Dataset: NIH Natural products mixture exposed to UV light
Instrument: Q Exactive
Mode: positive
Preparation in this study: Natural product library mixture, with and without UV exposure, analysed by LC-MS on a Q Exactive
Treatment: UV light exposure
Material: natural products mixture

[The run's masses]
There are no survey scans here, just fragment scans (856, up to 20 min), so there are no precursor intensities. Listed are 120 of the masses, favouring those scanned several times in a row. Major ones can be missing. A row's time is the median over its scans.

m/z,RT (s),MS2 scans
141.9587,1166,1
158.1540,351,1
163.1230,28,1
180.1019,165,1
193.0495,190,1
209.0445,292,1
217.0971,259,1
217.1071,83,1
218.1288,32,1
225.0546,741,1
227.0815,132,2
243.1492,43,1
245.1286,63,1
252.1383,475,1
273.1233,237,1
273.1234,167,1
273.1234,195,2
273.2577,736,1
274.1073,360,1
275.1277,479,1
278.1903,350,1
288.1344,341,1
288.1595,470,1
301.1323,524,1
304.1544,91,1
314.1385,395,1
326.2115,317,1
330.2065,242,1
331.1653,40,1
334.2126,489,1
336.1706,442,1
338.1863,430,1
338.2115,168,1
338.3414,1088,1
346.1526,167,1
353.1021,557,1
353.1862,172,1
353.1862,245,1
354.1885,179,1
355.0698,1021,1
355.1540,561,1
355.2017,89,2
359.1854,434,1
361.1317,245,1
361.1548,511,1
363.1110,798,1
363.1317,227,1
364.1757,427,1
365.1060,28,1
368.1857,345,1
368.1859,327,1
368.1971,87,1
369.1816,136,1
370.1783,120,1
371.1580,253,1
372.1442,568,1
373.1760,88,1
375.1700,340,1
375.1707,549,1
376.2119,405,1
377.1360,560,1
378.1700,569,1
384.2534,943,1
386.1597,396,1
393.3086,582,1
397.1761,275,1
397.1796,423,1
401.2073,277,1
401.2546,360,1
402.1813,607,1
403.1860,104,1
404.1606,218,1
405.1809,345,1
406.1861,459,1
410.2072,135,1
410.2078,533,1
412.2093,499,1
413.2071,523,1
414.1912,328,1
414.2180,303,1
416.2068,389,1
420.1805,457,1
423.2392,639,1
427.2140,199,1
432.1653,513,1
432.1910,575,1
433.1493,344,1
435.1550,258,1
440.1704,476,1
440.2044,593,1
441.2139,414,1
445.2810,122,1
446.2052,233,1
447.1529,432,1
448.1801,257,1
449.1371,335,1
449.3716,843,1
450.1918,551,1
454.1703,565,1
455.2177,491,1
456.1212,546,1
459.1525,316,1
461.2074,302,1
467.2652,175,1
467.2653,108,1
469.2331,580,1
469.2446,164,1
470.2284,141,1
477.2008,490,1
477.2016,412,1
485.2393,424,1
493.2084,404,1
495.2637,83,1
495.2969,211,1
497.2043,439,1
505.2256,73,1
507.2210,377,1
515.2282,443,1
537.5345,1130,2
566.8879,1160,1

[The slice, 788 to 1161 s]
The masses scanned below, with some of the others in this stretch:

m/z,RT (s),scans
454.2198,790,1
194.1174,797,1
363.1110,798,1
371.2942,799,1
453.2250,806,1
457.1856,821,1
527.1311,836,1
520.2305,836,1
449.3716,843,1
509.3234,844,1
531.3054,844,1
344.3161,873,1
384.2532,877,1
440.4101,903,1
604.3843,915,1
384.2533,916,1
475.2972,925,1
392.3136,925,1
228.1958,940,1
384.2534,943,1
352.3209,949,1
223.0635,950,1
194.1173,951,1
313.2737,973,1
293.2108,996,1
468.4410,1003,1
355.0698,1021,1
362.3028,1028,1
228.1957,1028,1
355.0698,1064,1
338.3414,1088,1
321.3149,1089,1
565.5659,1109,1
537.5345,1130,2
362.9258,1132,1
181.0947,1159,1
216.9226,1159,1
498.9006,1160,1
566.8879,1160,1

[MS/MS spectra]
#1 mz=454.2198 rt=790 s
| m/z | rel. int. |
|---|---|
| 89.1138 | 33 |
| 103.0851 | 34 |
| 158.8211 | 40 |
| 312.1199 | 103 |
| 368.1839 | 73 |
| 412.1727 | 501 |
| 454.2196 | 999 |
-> Ion formula probably C24H33NNaO6+.
Fragment ions:
454.2196 C24H33NNaO6+ (precursor)
412.1727 C21H27NNaO6+ (loss of C3H6)
368.1839 C20H27NNaO4+ (loss of C4H6O2)
312.1199 C16H19NNaO4+

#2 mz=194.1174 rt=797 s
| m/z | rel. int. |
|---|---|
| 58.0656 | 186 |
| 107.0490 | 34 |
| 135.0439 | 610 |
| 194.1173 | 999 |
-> [M]+ of C11H16NO2; a weak lead is (4-carboxyphenyl)methyl-trimethylazanium, C[N+](C)(C)Cc1ccc(C(=O)O)cc1 or something close to it.
Fragment ions:
194.1173 C11H16NO2+ (precursor)
135.0439 C8H7O2+ (loss of C3H9N)
107.0490 C7H7O+ (loss of C4H9NO)
58.0656 C3H8N+
Candidates for C11H16NO2 [M]+, with the chance of each:
(4-carboxyphenyl)methyl-trimethylazanium, C[N+](C)(C)Cc1ccc(C(=O)O)cc1, p=0.35
(3-carboxyphenyl)methyl-trimethylazanium, C[N+](C)(C)Cc1cccc(C(=O)O)c1, p=0.06
none of these, p=0.59

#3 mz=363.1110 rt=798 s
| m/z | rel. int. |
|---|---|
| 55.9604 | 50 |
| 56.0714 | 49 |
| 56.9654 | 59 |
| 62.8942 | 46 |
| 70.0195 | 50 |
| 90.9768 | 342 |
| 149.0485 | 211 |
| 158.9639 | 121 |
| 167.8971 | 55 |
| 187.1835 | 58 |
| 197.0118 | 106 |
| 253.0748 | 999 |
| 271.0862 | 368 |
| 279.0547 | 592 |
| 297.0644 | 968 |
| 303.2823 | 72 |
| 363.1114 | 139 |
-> Reads as metal adduct ion.

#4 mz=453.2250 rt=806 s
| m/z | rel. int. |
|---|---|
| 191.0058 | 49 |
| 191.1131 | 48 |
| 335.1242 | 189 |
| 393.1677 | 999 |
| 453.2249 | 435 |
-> Likely formula C25H34O6 ([M+Na]+, ion C25H34NaO6+).
Fragment ions:
453.2249 C25H34NaO6+ (precursor)
393.1677 C22H26NaO5+ (loss of C3H8O)
Candidates for C25H34O6 [M+Na]+, with the chance of each:
Budesonide, CCCC1OC2CC3C4CCC5=CC(=O)C=CC5(C)C4C(O)CC3(C)C2(C(=O)CO)O1, p=0.17
none of these, p=0.83

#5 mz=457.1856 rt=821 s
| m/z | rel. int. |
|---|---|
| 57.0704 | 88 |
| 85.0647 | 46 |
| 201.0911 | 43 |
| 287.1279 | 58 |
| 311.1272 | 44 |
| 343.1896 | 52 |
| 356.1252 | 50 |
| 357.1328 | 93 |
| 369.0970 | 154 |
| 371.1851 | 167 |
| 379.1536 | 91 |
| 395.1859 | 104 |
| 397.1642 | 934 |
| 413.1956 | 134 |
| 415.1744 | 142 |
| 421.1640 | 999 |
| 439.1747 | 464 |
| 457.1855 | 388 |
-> Neutral formula C25H28O8 ([M+H]+); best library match Lobaric Acid, SMILES CCCCCc1c2c(cc(O)c1C(=O)O)OC(=O)c1c(cc(OC)cc1C(=O)CCCC)O2.
Fragment ions:
457.1855 C25H29O8+ (precursor)
439.1747 C25H27O7+ (loss of H2O)
421.1640 C25H25O6+ (loss of 2 H2O)
413.1956 C24H29O6+ (loss of CO2)
397.1642 C23H25O6+ (loss of C2H4O2)
395.1859 C24H27O5+ (loss of CH2O3)
379.1536 C23H23O5+ (loss of C2H6O3)
371.1851 C22H27O5+ (loss of C3H2O3)
369.0970 C20H17O7+ (loss of C5H12O)
357.1328 C20H21O6+
343.1896 C21H27O4+
311.1272 C19H19O4+
287.1279 C17H19O4+
201.0911 C13H13O2+
85.0647 C5H9O+ (piece *C(=O)CCCC)
57.0704 C4H9+ (piece *CCCC)

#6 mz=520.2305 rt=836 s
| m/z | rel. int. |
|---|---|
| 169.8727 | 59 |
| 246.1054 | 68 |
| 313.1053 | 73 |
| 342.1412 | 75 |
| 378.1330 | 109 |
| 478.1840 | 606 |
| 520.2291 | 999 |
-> Ion formula probably C28H35NNaO7+.
Fragment ions:
520.2291 C28H35NNaO7+ (precursor)
478.1840 C25H29NNaO7+ (loss of C3H6)
378.1330 C22H20NO5+
313.1053 C16H18NaO5+

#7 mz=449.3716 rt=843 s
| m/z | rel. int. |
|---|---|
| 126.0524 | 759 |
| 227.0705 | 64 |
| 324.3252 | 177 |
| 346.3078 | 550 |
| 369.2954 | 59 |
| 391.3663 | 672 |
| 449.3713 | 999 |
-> [M+Na]+ of C25H50N2O3; a weak lead is carboxymethyl-dimethyl-[3-(octadecanoylamino)propyl]azanium, CCCCCCCCCCCCCCCCCC(=O)NCCC[N+](C)(C)CC(=O)[O-] or something close to it.
Fragment ions:
449.3713 C25H50N2NaO3+ (precursor)
391.3663 C23H48N2NaO+ (loss of C2H2O2)
346.3078 C21H41NNaO+
324.3252 C21H42NO+
126.0524 C4H9NNaO2+

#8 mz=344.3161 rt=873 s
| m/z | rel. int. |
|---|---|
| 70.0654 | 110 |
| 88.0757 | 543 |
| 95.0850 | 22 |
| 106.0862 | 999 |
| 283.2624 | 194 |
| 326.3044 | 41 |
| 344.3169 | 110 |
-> [M+H]+ of C20H41NO3; probably N,N-bis(2-hydroxyethyl)hexadecanamide, CCCCCCCCCCCCCCCC(=O)N(CCO)CCO or a near isomer. Likely class: Fatty Acyls.
Fragment ions:
344.3169 C20H42NO3+ (precursor)
326.3044 C20H40NO2+ (loss of H2O)
283.2624 C18H35O2+ (loss of C2H7NO)
106.0862 C4H12NO2+
88.0757 C4H10NO+
70.0654 C4H8N+

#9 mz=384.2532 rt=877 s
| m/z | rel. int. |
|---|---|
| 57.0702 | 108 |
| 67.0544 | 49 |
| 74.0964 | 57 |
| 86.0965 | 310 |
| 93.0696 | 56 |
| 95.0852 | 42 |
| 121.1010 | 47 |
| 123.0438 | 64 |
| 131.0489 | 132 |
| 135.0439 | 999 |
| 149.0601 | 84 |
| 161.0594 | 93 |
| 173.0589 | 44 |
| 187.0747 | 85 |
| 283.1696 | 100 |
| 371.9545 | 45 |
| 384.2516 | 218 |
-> Neutral formula C24H33NO3 ([M+H]+); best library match guineensine, SMILES CC(C)CNC(=O)C=CC=CCCCCCCC=Cc1ccc2c(c1)OCO2. Branching and double-bond position are not determined by this spectrum.
Fragment ions:
384.2516 C24H34NO3+ (precursor)
283.1696 C19H23O2+
187.0747 C12H11O2+
173.0589 C11H9O2+
161.0594 C10H9O2+
149.0601 C9H9O2+
135.0439 C8H7O2+
131.0489 C9H7O+
123.0438 C7H7O2+
86.0965 C5H12N+
67.0544 C5H7+
57.0702 C4H9+

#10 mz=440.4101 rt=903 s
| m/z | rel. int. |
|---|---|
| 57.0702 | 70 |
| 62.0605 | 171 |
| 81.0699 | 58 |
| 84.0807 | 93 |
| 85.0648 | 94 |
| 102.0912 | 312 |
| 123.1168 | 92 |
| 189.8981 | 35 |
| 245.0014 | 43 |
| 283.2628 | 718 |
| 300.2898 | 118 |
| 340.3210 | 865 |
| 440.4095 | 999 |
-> Likely formula C27H53NO3 ([M+H]+, ion C27H54NO3+). Likely class: Fatty Acyls.
Fragment ions:
440.4095 C27H54NO3+ (precursor)
340.3210 C21H42NO2+
300.2898 C18H38NO2+
283.2628 C18H35O2+
123.1168 C9H15+
102.0912 C5H12NO+
85.0648 C5H9O+
84.0807 C5H10N+
81.0699 C6H9+
62.0605 C2H8NO+
57.0702 C4H9+
Candidates for C27H53NO3 [M+H]+, with the chance of each:
CCCCCCCCCCCCCCCC(=O)OCCN1C(C)(C)CC(O)CC1(C)C (in silico), p=0.20
none of these, p=0.80

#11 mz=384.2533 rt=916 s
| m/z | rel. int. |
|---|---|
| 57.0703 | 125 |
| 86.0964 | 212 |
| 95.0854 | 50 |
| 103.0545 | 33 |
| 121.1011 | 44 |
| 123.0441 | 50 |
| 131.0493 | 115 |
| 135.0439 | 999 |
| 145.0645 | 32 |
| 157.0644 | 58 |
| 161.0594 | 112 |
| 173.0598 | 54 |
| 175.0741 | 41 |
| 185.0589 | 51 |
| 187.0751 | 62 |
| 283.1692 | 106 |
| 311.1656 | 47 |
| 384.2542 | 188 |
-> [M+H]+, C24H33NO3, CC(C)CNC(=O)C=CC=CCCCCCCC=Cc1ccc2c(c1)OCO2, guineensine [level 2] Chain isomers are possible.
Fragment ions:
384.2542 C24H34NO3+ (precursor)
283.1692 C19H23O2+
187.0751 C12H11O2+
185.0589 C12H9O2+
173.0598 C11H9O2+
161.0594 C10H9O2+
135.0439 C8H7O2+
131.0493 C9H7O+
123.0441 C7H7O2+
95.0854 C7H11+
86.0964 C5H12N+
57.0703 C4H9+

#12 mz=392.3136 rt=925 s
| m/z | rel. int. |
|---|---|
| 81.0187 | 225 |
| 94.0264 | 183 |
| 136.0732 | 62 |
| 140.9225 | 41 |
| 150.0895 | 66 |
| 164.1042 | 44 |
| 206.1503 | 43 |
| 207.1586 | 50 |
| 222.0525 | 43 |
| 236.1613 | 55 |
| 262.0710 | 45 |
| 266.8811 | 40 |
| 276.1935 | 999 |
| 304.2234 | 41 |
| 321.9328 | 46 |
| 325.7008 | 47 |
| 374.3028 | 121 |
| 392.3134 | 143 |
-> Likely formula C22H43NO3 ([M+Na]+, ion C22H43NNaO3+).
Fragment ions:
392.3134 C22H43NNaO3+ (precursor)
374.3028 C22H41NNaO2+ (loss of H2O)
276.1935 C15H27NNaO2+
236.1613 C12H23NNaO2+
164.1042 C8H15NNaO+
150.0895 C7H13NNaO+
136.0732 C6H11NNaO+
94.0264 C3H5NNaO+

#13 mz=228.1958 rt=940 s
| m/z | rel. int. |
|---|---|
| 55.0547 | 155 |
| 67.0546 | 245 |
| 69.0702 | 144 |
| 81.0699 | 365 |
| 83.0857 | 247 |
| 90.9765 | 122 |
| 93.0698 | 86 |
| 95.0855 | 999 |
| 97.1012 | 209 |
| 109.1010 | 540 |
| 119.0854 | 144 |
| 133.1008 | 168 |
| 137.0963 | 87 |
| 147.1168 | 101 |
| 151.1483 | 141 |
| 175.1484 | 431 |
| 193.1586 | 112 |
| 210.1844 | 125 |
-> The ion is C13H26NO2+.
Fragment ions:
210.1844 C13H24NO+ (loss of H2O)
193.1586 C13H21O+ (loss of H2O + NH3)
175.1484 C13H19+ (loss of 2 H2O + NH3)
151.1483 C11H19+ (loss of C2H7NO2)
147.1168 C11H15+
133.1008 C10H13+
119.0854 C9H11+
109.1010 C8H13+
97.1012 C7H13+
95.0855 C7H11+
93.0698 C7H9+
83.0857 C6H11+
81.0699 C6H9+
69.0702 C5H9+
67.0546 C5H7+
55.0547 C4H7+

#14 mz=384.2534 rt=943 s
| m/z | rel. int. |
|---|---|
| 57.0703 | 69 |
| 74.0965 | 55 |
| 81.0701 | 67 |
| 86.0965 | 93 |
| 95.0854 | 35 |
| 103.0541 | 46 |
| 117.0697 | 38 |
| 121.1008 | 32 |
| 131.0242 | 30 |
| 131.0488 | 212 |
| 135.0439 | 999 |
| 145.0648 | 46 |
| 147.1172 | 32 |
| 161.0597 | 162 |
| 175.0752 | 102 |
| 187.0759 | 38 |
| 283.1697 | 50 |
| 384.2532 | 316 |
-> Level 3: C24H33NO3 | [M+H]+ | guineensine or isomer | C(=CCCCCCCC=CC=CC(=O)NCC(C)C)c1ccc2c(c1)OCO2 Chain isomers are possible.
Fragment ions:
384.2532 C24H34NO3+ (precursor)
283.1697 C19H23O2+
187.0759 C12H11O2+
175.0752 C11H11O2+
161.0597 C10H9O2+
135.0439 C8H7O2+
131.0488 C9H7O+
95.0854 C7H11+
86.0965 C5H12N+
81.0701 C6H9+
74.0965 C4H12N+
57.0703 C4H9+

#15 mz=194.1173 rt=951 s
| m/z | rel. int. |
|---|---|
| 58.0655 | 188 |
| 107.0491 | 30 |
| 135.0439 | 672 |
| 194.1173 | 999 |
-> [M]+ of C11H16NO2; a weak lead is (4-carboxyphenyl)methyl-trimethylazanium, C[N+](C)(C)Cc1ccc(C(=O)O)cc1 or something close to it.
Fragment ions:
194.1173 C11H16NO2+ (precursor)
135.0439 C8H7O2+ (loss of C3H9N)
107.0491 C7H7O+ (loss of C4H9NO)
58.0655 C3H8N+
Candidates for C11H16NO2 [M]+, with the chance of each:
(4-carboxyphenyl)methyl-trimethylazanium, C[N+](C)(C)Cc1ccc(C(=O)O)cc1, p=0.35
(3-carboxyphenyl)methyl-trimethylazanium, C[N+](C)(C)Cc1cccc(C(=O)O)c1, p=0.06
none of these, p=0.59

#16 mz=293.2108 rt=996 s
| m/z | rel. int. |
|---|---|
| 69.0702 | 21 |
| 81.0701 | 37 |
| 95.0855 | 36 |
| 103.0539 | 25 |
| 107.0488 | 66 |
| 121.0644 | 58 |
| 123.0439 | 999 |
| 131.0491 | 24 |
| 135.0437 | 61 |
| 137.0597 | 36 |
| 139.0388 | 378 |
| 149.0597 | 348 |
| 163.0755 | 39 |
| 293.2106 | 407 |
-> Level 3: C18H28O3 | [M+H]+ | CCCCCCCCCCCC(=O)c1c(O)cccc1O or isomer Chain, branch and double-bond positions are not determined.
Fragment ions:
293.2106 C18H29O3+ (precursor)
163.0755 C10H11O2+
149.0597 C9H9O2+
139.0388 C7H7O3+
137.0597 C8H9O2+
135.0437 C8H7O2+
131.0491 C9H7O+
123.0439 C7H7O2+
121.0644 C8H9O+
107.0488 C7H7O+
103.0539 C8H7+

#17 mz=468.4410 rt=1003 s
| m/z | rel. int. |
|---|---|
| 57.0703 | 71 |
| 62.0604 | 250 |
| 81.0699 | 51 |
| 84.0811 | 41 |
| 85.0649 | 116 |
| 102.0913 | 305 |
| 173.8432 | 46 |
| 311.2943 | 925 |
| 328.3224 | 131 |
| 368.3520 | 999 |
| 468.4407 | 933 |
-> [M+H]+ of C29H57NO3; probably CCCCCCCCCCCCCCCCCC(=O)OCCN1C(C)(C)CC(O)CC1(C)C or a near isomer.
Fragment ions:
468.4407 C29H58NO3+ (precursor)
368.3520 C23H46NO2+
311.2943 C20H39O2+
102.0913 C5H12NO+
85.0649 C5H9O+
84.0811 C5H10N+
81.0699 C6H9+
62.0604 C2H8NO+
57.0703 C4H9+

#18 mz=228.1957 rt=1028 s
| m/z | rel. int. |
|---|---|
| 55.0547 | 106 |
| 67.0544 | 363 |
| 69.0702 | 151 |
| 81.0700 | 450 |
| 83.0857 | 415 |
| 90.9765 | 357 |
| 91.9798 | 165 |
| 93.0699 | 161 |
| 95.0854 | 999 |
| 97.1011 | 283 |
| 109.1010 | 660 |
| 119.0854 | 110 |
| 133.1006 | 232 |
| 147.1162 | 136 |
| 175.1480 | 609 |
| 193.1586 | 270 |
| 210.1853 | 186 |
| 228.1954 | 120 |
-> The ion is C13H26NO2+.
Fragment ions:
228.1954 C13H26NO2+ (precursor)
210.1853 C13H24NO+ (loss of H2O)
193.1586 C13H21O+ (loss of H2O + NH3)
175.1480 C13H19+ (loss of 2 H2O + NH3)
147.1162 C11H15+
133.1006 C10H13+
119.0854 C9H11+
109.1010 C8H13+
97.1011 C7H13+
95.0854 C7H11+
93.0699 C7H9+
83.0857 C6H11+
81.0700 C6H9+
69.0702 C5H9+
67.0544 C5H7+
55.0547 C4H7+

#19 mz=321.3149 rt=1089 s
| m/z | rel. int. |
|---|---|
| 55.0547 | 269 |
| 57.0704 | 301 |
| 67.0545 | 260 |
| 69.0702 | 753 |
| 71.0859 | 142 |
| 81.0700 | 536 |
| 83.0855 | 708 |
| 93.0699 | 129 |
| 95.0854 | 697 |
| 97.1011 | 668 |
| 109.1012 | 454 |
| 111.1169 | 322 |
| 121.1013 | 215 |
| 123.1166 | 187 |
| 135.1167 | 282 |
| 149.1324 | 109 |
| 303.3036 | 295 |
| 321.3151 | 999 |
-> The ion is C22H41O+. Likely class: Fatty Acyls.
Fragment ions:
321.3151 C22H41O+ (precursor)
303.3036 C22H39+ (loss of H2O)
149.1324 C11H17+
135.1167 C10H15+
123.1166 C9H15+
121.1013 C9H13+
111.1169 C8H15+
109.1012 C8H13+
97.1011 C7H13+
95.0854 C7H11+
93.0699 C7H9+
83.0855 C6H11+
81.0700 C6H9+
71.0859 C5H11+
69.0702 C5H9+
67.0545 C5H7+
57.0704 C4H9+
55.0547 C4H7+

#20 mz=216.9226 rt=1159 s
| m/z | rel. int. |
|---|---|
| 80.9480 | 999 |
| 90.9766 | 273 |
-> Likely salt cluster ion: C2H2O4ClNa4+.

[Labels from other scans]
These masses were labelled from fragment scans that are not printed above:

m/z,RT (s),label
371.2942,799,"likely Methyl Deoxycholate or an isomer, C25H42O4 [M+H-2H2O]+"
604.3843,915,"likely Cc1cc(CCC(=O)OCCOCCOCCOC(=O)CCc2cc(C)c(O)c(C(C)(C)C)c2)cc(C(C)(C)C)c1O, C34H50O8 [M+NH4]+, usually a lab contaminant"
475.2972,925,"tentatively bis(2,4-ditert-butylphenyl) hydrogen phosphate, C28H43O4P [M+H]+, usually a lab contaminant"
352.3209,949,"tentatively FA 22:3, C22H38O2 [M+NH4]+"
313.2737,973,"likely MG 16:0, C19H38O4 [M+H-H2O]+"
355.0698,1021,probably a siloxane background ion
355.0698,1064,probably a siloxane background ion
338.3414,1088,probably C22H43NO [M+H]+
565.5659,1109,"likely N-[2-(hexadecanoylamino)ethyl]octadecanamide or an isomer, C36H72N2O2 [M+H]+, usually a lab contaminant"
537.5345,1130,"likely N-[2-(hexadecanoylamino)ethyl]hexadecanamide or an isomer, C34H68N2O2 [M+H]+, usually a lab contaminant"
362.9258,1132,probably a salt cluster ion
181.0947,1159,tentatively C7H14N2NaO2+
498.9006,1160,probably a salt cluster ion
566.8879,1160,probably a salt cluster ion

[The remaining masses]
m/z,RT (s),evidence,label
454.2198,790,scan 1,tentatively C24H33NNaO6+
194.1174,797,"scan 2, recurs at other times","tentatively (4-carboxyphenyl)methyl-trimethylazanium or an isomer, C11H16NO2 [M]+, usually a lab contaminant (perhaps background, or a peak's tail)"
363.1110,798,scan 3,probably a metal adduct ion
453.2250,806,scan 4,probably C25H34O6 [M+Na]+
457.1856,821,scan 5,"putatively Lobaric Acid, C25H28O8 [M+H]+"
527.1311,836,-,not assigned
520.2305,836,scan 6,tentatively C28H35NNaO7+
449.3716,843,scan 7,"tentatively carboxymethyl-dimethyl-[3-(octadecanoylamino)propyl]azanium or an isomer, C25H50N2O3 [M+Na]+, usually a lab contaminant"
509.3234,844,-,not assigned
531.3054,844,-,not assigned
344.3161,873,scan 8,"likely N,N-bis(2-hydroxyethyl)hexadecanamide or an isomer, C20H41NO3 [M+H]+, usually a lab contaminant"
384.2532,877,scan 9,"putatively guineensine or an isomer, C24H33NO3 [M+H]+"
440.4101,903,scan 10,probably C27H53NO3 [M+H]+
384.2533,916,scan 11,"putatively guineensine or an isomer, C24H33NO3 [M+H]+"
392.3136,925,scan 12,probably C22H43NO3 [M+Na]+
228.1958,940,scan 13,C13H26NO2+
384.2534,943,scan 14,"tentatively guineensine or an isomer, C24H33NO3 [M+H]+"
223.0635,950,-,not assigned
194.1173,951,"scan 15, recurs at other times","tentatively (4-carboxyphenyl)methyl-trimethylazanium or an isomer, C11H16NO2 [M]+, usually a lab contaminant (perhaps background, or a peak's tail)"
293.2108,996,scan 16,"tentatively CCCCCCCCCCCC(=O)c1c(O)cccc1O or an isomer, C18H28O3 [M+H]+"
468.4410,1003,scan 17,"likely CCCCCCCCCCCCCCCCCC(=O)OCCN1C(C)(C)CC(O)CC1(C)C or an isomer, C29H57NO3 [M+H]+, usually a lab contaminant"
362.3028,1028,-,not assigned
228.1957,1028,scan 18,C13H26NO2+
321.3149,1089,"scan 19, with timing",probably [M+H-NH3]+ of the molecule that gives 338.3414 (C22H43NO)
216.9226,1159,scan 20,probably a salt cluster ion

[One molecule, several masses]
- At 1088 s, 2 masses probably come from one molecule, C22H43NO: 338.3414 [M+H]+ and 321.3149 [M+H-NH3]+.